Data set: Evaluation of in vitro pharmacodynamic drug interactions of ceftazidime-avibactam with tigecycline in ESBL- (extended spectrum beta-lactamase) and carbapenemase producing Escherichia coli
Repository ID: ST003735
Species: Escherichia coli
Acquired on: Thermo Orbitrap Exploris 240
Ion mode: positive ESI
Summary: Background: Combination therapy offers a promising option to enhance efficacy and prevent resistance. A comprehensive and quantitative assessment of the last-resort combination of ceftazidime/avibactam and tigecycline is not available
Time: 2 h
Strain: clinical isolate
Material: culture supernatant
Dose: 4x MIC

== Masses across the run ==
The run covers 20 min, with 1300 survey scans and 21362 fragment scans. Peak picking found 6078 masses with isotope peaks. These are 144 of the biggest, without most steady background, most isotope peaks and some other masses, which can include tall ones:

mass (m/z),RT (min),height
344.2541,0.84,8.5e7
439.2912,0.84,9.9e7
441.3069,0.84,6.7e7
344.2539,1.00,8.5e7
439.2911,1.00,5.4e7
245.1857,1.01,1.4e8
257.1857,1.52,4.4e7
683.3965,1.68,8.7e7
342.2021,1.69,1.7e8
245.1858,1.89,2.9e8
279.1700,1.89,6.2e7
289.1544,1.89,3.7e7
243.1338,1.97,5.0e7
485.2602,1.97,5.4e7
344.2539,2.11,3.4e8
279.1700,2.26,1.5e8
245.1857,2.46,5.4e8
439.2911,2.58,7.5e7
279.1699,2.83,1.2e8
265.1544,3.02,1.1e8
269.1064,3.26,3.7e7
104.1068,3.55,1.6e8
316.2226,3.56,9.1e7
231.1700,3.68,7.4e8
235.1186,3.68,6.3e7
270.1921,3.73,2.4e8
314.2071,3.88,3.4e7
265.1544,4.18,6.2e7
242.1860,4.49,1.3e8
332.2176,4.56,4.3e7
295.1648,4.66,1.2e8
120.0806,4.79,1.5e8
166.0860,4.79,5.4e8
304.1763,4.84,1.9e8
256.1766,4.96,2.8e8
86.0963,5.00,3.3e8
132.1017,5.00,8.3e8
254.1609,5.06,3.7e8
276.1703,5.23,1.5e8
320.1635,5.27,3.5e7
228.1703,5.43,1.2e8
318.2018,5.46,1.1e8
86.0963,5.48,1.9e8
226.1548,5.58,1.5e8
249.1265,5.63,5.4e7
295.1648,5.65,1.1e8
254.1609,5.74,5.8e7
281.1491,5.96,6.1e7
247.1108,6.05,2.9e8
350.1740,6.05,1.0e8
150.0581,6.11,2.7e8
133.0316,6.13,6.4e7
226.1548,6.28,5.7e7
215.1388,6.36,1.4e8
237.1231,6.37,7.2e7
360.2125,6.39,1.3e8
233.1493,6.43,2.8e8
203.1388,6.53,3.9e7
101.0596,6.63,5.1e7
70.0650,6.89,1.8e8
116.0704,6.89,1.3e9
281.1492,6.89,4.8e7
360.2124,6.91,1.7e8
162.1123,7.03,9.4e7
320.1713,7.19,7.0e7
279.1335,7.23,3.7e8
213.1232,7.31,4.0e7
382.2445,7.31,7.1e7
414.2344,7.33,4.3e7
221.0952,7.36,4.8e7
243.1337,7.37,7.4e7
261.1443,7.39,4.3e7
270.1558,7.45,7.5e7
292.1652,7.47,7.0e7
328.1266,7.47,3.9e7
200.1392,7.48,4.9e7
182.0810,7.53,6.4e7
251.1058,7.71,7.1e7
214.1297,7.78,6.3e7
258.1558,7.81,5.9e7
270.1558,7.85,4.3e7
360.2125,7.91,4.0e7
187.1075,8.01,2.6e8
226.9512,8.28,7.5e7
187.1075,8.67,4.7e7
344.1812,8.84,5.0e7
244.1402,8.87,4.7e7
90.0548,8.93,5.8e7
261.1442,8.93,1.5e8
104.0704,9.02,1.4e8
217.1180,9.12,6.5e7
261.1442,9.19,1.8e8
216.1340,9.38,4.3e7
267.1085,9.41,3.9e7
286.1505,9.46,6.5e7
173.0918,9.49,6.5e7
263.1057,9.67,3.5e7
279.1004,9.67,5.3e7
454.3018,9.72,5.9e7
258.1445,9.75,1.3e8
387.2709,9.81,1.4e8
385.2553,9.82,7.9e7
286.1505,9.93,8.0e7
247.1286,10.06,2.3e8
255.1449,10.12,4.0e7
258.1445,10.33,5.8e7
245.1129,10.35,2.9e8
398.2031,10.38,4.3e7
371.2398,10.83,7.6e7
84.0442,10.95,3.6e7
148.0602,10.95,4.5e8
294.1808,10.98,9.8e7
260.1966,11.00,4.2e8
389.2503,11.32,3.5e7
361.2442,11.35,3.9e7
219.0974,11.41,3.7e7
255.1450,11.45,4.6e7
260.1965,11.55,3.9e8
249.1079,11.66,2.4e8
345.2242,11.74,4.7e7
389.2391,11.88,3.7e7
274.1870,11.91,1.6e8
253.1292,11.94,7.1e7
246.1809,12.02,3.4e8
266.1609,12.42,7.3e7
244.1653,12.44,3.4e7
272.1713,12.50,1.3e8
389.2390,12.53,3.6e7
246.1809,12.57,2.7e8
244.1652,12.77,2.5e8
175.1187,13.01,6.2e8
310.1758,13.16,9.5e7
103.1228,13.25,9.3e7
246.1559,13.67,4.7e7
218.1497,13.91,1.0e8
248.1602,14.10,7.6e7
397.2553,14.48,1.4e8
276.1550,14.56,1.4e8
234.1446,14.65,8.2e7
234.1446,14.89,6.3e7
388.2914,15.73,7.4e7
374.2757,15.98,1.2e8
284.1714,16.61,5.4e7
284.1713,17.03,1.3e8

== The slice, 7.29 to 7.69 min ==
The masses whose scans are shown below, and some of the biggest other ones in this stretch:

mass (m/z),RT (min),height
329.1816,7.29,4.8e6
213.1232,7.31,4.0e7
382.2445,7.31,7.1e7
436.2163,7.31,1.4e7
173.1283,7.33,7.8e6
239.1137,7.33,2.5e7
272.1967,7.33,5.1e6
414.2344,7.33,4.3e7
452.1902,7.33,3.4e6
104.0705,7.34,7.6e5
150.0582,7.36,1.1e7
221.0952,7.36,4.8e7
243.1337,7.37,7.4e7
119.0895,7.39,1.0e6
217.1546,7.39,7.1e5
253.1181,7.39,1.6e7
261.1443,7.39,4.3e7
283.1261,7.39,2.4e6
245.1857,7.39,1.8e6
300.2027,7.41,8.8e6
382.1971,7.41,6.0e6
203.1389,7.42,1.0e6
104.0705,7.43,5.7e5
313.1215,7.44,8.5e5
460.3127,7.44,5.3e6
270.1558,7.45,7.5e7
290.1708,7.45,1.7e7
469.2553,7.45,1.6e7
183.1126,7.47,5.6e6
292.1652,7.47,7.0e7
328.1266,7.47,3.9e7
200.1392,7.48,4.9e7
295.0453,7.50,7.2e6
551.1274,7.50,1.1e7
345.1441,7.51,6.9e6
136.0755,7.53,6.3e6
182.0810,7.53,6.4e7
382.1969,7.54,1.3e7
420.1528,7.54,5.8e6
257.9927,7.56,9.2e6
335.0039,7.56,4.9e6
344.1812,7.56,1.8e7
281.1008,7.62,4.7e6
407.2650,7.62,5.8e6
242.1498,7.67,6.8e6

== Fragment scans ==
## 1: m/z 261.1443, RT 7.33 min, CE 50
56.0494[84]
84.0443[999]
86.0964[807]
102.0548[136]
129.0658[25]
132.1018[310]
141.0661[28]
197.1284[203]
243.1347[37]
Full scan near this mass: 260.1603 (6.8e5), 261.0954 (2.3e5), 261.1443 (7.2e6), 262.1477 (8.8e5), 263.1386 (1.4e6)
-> [M+H]+ of C11H20N2O5; a weak lead is Glu-Leu, CC(C)CC(NC(=O)C(N)CCC(=O)O)C(=O)O or something close to it. Confidence 0.52.
Ranked candidates for C11H20N2O5 [M+H]+: Glu-Leu, CC(C)CC(NC(=O)C(N)CCC(=O)O)C(=O)O: 45%; glutamylisoleucine, CCC(C)C(NC(=O)C(N)CCC(=O)O)C(=O)O: 4%; other: 51%
Annotated peaks: 56.0494: C3H6N+; 84.0443: C4H6NO+; 86.0964: C5H12N+; 102.0548: C4H8NO2+; 132.1018: C6H14NO2+; 197.1284: C10H17N2O2+ (CH2O2 + H2O lost)

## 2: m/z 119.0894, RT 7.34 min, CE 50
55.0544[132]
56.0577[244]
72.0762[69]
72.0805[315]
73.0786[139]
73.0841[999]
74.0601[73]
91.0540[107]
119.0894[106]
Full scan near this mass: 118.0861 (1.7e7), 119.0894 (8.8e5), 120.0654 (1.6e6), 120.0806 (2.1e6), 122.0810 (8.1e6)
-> Losses from the precursor: CH2O2 to 73.0841.

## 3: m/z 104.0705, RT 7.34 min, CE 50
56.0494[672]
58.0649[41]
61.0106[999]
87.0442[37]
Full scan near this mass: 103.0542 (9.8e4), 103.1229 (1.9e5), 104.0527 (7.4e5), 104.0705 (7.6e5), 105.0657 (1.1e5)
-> Ion C4H10NO2+, likely [M+H]+ of C4H9NO2; structure open. Some main peaks are unassigned, so the spectrum may be mixed.

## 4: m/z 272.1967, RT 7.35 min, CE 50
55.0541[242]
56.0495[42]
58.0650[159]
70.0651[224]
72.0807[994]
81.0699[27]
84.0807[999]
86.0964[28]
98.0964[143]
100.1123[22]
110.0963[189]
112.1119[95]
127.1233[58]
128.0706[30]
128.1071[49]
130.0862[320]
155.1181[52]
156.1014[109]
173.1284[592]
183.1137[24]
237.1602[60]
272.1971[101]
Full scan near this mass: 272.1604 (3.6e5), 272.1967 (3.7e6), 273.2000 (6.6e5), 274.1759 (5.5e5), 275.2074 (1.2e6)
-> Ion C13H26N3O3+, likely [M+H]+ of C13H25N3O3; structure open. Confidence 0.87.
Annotated peaks: 55.0541: C4H7+; 56.0495: C3H6N+; 58.0650: C3H8N+; 70.0651: C4H8N+; 72.0807: C4H10N+; 84.0807: C5H10N+; 98.0964: C6H12N+; 110.0963: C7H12N+; 112.1119: C7H14N+; 127.1233: C7H15N2+; 128.1071: C7H14NO+; 130.0862: C6H12NO2+; 155.1181: C8H15N2O+; 156.1014: C8H14NO2+; 173.1284: C8H17N2O2+ (C5H9NO lost); 237.1602: C13H21N2O2+ (H2O + NH3 lost); 272.1971: precursor

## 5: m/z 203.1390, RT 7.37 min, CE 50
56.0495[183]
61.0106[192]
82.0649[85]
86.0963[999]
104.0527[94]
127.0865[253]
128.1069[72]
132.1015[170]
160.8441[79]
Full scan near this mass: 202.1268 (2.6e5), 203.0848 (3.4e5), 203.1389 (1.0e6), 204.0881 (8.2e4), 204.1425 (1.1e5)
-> Ion C9H19N2O3+, likely [M+H]+ of C9H18N2O3; structure open. Confidence 0.75. Likely class: Carboxylic acids and derivatives.
Ranked candidates for C9H18N2O3 [M+H]+: Ala-Ile, CCC(C)C(NC(=O)C(C)N)C(=O)O: 23%; Ala-Leu, CC(C)CC(NC(=O)C(C)N)C(=O)O: 5%; Leu-ala, CC(C)CC(N)C(=O)NC(C)C(=O)O: 3%; other: 69%
Annotated peaks: 56.0495: C3H6N+; 82.0649: C5H8N+; 86.0963: C5H12N+; 127.0865: C6H11N2O+ (C3H8O2 lost); 128.1069: C7H14NO+ (C2H5NO2 lost); 132.1015: C6H14NO2+ (C3H5NO lost)

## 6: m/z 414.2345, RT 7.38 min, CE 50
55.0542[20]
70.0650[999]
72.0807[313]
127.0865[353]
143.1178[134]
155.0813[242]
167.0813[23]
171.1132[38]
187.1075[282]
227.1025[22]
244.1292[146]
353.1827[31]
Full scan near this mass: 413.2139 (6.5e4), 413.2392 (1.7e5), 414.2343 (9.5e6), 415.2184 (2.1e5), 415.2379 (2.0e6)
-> [M+H]+ of C18H31N5O6; a weak lead is CC(N)C(=O)NC(C(=O)NCC(=O)N1CCCC1C(=O)NC(C)C(=O)O)C(C)C or something close to it. Confidence 0.51.
Ranked candidates for C18H31N5O6 [M+H]+: CC(N)C(=O)NC(C(=O)NCC(=O)N1CCCC1C(=O)NC(C)C(=O)O)C(C)C: 39%; CC(NC(=O)C1CCCN1C(=O)CNC(=O)C(C)NC(=O)C(N)C(C)C)C(=O)O (in silico): 3%; other: 58%
Annotated peaks: 70.0650: C4H8N+; 72.0807: C4H10N+; 127.0865: C6H11N2O+; 143.1178: C7H15N2O+; 155.0813: C7H11N2O2+; 187.1075: C8H15N2O3+; 244.1292: C10H18N3O4+

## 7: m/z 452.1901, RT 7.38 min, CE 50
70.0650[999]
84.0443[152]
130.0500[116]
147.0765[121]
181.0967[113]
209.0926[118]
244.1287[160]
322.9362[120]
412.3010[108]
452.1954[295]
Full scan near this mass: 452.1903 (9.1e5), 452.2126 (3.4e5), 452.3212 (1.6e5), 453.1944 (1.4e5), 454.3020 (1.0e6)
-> Comes out with scan 6, and together they fit one molecule, C18H31N5O6, as [M+H]+ there and [M+K]+ here. [M+K]+ of C18H31N5O6; a weak lead is CC(N)C(=O)NC(C(=O)NCC(=O)N1CCCC1C(=O)NC(C)C(=O)O)C(C)C or something close to it. Confidence 0.50. Likely class: Polypeptides. This ion alone may not settle the call.
Annotated peaks: 70.0650: C4H8N+; 84.0443: C4H6NO+; 130.0500: C5H8NO3+; 147.0765: C5H11N2O3+; 181.0967: C9H13N2O2+; 209.0926: C10H13N2O3+; 244.1287: C10H18N3O4+; 452.1954: precursor

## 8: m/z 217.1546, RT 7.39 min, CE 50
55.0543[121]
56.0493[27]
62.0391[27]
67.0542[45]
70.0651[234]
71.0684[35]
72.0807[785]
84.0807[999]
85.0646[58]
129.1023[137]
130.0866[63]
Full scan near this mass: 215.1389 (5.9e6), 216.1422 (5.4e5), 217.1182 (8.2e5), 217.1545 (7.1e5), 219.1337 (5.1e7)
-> Ion C10H21N2O3+, likely [M+H]+ of C10H20N2O3; structure open. Confidence 0.85. The spectrum may be mixed.
Ranked candidates for C10H20N2O3 [M+H]+: Valylvaline, CC(C)C(N)C(=O)NC(C(=O)O)C(C)C: 12%; other: 88%
Annotated peaks: 55.0543: C4H7+; 67.0542: C5H7+; 70.0651: C4H8N+; 72.0807: C4H10N+; 84.0807: C5H10N+; 85.0646: C5H9O+; 129.1023: C6H13N2O+ (C4H8O2 lost); 130.0866: C6H12NO2+ (C4H9NO lost)

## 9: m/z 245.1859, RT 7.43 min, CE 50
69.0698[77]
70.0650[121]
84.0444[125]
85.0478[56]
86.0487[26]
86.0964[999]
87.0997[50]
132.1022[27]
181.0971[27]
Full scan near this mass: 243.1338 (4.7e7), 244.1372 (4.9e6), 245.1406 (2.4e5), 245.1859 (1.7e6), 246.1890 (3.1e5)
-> [M+H]+ of C12H24N2O3; a weak lead is H-Leu-Ile-OH, CCC(C)C(NC(=O)C(N)CC(C)C)C(=O)O or something close to it. Confidence 0.56.
Annotated peaks: 69.0698: C5H9+; 70.0650: C4H8N+; 84.0444: C4H6NO+; 86.0964: C5H12N+

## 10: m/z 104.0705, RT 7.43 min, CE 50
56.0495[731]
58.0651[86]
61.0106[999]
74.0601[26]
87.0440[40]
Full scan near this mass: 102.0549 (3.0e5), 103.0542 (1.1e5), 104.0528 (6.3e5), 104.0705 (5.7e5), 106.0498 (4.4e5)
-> Ion C4H10NO2+, likely [M+H]+ of C4H9NO2; structure open. Some main peaks are unassigned, so the spectrum may be mixed. The spectrum may be mixed.

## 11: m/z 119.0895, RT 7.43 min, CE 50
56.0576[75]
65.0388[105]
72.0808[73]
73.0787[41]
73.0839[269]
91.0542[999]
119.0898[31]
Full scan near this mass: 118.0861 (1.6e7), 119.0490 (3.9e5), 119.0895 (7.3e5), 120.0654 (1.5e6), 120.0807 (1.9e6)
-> Losses from the precursor: CH2O2 to 73.0839.

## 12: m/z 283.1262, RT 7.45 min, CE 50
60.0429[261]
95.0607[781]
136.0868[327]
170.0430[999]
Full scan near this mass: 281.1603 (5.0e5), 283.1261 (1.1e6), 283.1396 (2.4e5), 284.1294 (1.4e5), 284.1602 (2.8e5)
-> Comes out with scan 1, and the two masses fit one molecule, C11H20N2O5, as [M+H]+ there and [M+Na]+ here. That would make the ion C11H20N2NaO5+.
Annotated peaks: 95.0607: C5H7N2+; 170.0430: C5H9NNaO4+

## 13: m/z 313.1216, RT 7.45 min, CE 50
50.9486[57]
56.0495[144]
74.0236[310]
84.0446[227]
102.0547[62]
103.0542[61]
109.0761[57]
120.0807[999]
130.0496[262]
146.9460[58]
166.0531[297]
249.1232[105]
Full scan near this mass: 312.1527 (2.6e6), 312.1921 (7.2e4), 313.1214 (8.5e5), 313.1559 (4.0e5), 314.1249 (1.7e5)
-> [M+H]+ of C14H20N2O4S; a weak lead is CS(=O)CCC(NC(=O)C(N)Cc1ccccc1)C(=O)O or something close to it. Confidence 0.52. Likely class: Carboxylic acids and derivatives.
Annotated peaks: 56.0495: C3H6N+; 74.0236: C2H4NO2+; 84.0446: C4H6NO+; 102.0547: C4H8NO2+; 103.0542: C8H7+; 109.0761: C6H9N2+; 120.0807: C8H10N+; 130.0496: C5H8NO3+; 166.0531: C5H12NO3S+; 249.1232: C13H17N2O3+ (CH4OS lost)

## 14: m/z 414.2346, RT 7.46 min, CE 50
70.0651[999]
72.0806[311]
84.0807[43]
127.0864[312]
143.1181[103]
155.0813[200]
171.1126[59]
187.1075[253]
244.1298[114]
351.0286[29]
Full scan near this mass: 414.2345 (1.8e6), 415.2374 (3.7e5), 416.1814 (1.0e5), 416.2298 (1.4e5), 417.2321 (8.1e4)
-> [M+H]+ of C18H31N5O6; a weak lead is CC(N)C(=O)NC(C(=O)NCC(=O)N1CCCC1C(=O)NC(C)C(=O)O)C(C)C or something close to it. Confidence 0.51.
Ranked candidates for C18H31N5O6 [M+H]+: CC(N)C(=O)NC(C(=O)NCC(=O)N1CCCC1C(=O)NC(C)C(=O)O)C(C)C: 39%; CC(NC(=O)C1CCCN1C(=O)CNC(=O)C(C)NC(=O)C(N)C(C)C)C(=O)O (in silico): 3%; other: 58%
Annotated peaks: 70.0651: C4H8N+; 72.0806: C4H10N+; 84.0807: C5H10N+; 127.0864: C6H11N2O+; 143.1181: C7H15N2O+; 155.0813: C7H11N2O2+; 171.1126: C8H15N2O2+; 187.1075: C8H15N2O3+; 244.1298: C10H18N3O4+

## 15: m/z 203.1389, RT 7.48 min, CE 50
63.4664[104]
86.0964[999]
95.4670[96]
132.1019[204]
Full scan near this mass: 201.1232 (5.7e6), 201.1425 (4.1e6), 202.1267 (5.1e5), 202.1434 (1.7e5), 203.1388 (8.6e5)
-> Ion C9H19N2O3+, likely [M+H]+ of C9H18N2O3; structure open. Confidence 0.98. Likely class: Carboxylic acids and derivatives.
Ranked candidates for C9H18N2O3 [M+H]+: Ala-Leu, CC(C)CC(NC(=O)C(C)N)C(=O)O: 27%; Ala-Ile, CCC(C)C(NC(=O)C(C)N)C(=O)O: 10%; other: 63%
Annotated peaks: 86.0964: C5H12N+; 132.1019: C6H14NO2+ (C3H5NO lost)

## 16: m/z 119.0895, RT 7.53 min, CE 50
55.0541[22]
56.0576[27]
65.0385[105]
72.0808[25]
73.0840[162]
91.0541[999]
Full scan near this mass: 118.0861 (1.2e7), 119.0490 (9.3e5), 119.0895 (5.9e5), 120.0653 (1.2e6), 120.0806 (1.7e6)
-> Not annotated. The spectrum may be mixed.

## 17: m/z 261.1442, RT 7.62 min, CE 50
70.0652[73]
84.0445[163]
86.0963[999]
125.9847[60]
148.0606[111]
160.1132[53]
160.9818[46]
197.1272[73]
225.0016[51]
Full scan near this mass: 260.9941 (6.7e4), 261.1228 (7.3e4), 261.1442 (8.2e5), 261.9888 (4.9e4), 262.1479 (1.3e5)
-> [M+H]+ of C11H20N2O5; probably Leu-Glu, CC(C)CC(N)C(=O)NC(CCC(=O)O)C(=O)O or a near isomer. Confidence 0.86.
Annotated peaks: 70.0652: C4H8N+; 84.0445: C4H6NO+; 86.0963: C5H12N+; 148.0606: C5H10NO4+

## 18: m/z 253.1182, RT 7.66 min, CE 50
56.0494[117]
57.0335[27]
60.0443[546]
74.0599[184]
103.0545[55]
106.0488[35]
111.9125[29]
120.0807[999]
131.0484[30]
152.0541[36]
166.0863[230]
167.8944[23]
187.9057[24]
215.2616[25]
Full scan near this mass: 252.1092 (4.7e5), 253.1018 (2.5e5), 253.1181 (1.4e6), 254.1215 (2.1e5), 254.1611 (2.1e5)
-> [M+H]+ of C12H16N2O4; a weak lead is Ser-phe, NC(CO)C(=O)NC(Cc1ccccc1)C(=O)O or something close to it. Confidence 0.64.
Ranked candidates for C12H16N2O4 [M+H]+: Ser-phe, NC(CO)C(=O)NC(Cc1ccccc1)C(=O)O: 15%; H-Phe-Ser-OH, NC(Cc1ccccc1)C(=O)NC(CO)C(=O)O: 4%; other: 81%
Annotated peaks: 56.0494: C3H6N+; 60.0443: C2H6NO+; 74.0599: C3H8NO+; 103.0545: C8H7+; 120.0807: C8H10N+; 166.0863: C9H12NO2+ (C3H5NO2 lost)

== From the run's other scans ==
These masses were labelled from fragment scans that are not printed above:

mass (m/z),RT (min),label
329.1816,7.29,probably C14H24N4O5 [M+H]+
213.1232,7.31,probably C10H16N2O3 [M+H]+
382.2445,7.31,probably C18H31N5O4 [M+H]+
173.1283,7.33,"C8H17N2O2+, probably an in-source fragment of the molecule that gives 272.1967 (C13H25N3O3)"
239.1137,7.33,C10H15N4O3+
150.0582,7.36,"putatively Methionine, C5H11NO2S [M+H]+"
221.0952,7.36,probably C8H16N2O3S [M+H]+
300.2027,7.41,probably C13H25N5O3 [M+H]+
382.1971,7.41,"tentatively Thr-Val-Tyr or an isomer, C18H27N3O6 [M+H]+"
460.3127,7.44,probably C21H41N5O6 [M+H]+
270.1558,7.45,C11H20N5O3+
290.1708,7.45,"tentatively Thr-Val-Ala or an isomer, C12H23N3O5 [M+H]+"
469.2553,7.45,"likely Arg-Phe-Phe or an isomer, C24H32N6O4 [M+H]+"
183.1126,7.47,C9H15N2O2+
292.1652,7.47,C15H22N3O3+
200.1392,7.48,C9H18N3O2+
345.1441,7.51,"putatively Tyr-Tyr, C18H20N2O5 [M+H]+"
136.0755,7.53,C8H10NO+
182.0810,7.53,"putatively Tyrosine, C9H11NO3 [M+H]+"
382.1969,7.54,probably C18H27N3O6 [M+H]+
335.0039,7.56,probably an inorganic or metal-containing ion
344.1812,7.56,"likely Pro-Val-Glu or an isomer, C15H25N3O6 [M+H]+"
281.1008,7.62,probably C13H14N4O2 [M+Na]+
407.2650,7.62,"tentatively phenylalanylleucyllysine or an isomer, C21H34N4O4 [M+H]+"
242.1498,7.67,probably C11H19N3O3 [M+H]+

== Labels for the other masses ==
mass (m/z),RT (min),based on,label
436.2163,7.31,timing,probably [M+Na]+ of the molecule that gives 414.2344 (C18H31N5O6)
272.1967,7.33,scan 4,probably C13H25N3O3 [M+H]+
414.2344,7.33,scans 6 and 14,"tentatively CC(N)C(=O)NC(C(=O)NCC(=O)N1CCCC1C(=O)NC(C)C(=O)O)C(C)C or an isomer, C18H31N5O6 [M+H]+"
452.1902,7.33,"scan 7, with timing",probably [M+K]+ of the molecule that gives 414.2344 (C18H31N5O6)
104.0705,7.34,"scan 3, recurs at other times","probably C4H9NO2 [M+H]+ (the spectrum may be mixed) (perhaps background, or a peak's tail)"
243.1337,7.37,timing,probably [M+H-H2O]+ of the molecule that gives 261.1443 (likely Leu-Glu or an isomer)
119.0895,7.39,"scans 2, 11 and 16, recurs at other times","unknown (perhaps background, or a peak's tail)"
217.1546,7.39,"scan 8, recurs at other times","probably C10H20N2O3 [M+H]+ (the spectrum may be mixed) (perhaps background, or a peak's tail)"
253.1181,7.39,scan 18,"tentatively Ser-phe or an isomer, C12H16N2O4 [M+H]+"
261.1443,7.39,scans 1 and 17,"likely Leu-Glu or an isomer, C11H20N2O5 [M+H]+"
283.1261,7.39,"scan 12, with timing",probably [M+Na]+ of the molecule that gives 261.1443 (likely Leu-Glu or an isomer)
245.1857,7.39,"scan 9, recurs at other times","tentatively H-Leu-Ile-OH or an isomer, C12H24N2O3 [M+H]+ (perhaps background, or a peak's tail)"
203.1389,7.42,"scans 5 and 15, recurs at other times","probably C9H18N2O3 [M+H]+ (perhaps background, or a peak's tail)"
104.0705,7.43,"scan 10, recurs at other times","probably C4H9NO2 [M+H]+ (the spectrum may be mixed) (perhaps background, or a peak's tail)"
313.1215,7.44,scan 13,"tentatively CS(=O)CCC(NC(=O)C(N)Cc1ccccc1)C(=O)O or an isomer, C14H20N2O4S [M+H]+"
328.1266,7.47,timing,probably [M+K]+ of the molecule that gives 290.1708 (tentatively Thr-Val-Ala or an isomer)
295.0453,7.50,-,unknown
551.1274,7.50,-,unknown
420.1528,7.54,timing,probably [M+K]+ of the molecule that gives 382.1969 (C18H27N3O6)
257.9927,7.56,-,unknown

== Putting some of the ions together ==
- At 7.33 min, 3 masses probably come from one molecule, tentatively CC(N)C(=O)NC(C(=O)NCC(=O)N1CCCC1C(=O)NC(C)C(=O)O)C(C)C or an isomer (C18H31N5O6): 414.2344 [M+H]+, 436.2163 [M+Na]+ and 452.1902 [M+K]+.
- At 7.33 min, 2 masses probably come from one molecule, C13H25N3O3: 272.1967 [M+H]+ and 173.1283 fragment.
- At 7.39 min, 3 masses probably come from one molecule, likely Leu-Glu or an isomer (C11H20N2O5): 261.1443 [M+H]+, 283.1261 [M+Na]+ and 243.1337 [M+H-H2O]+.
- At 7.45 min, 2 masses probably come from one molecule, tentatively Thr-Val-Ala or an isomer (C12H23N3O5): 290.1708 [M+H]+ and 328.1266 [M+K]+.
- At 7.54 min, 2 masses probably come from one molecule, C18H27N3O6: 382.1969 [M+H]+ and 420.1528 [M+K]+.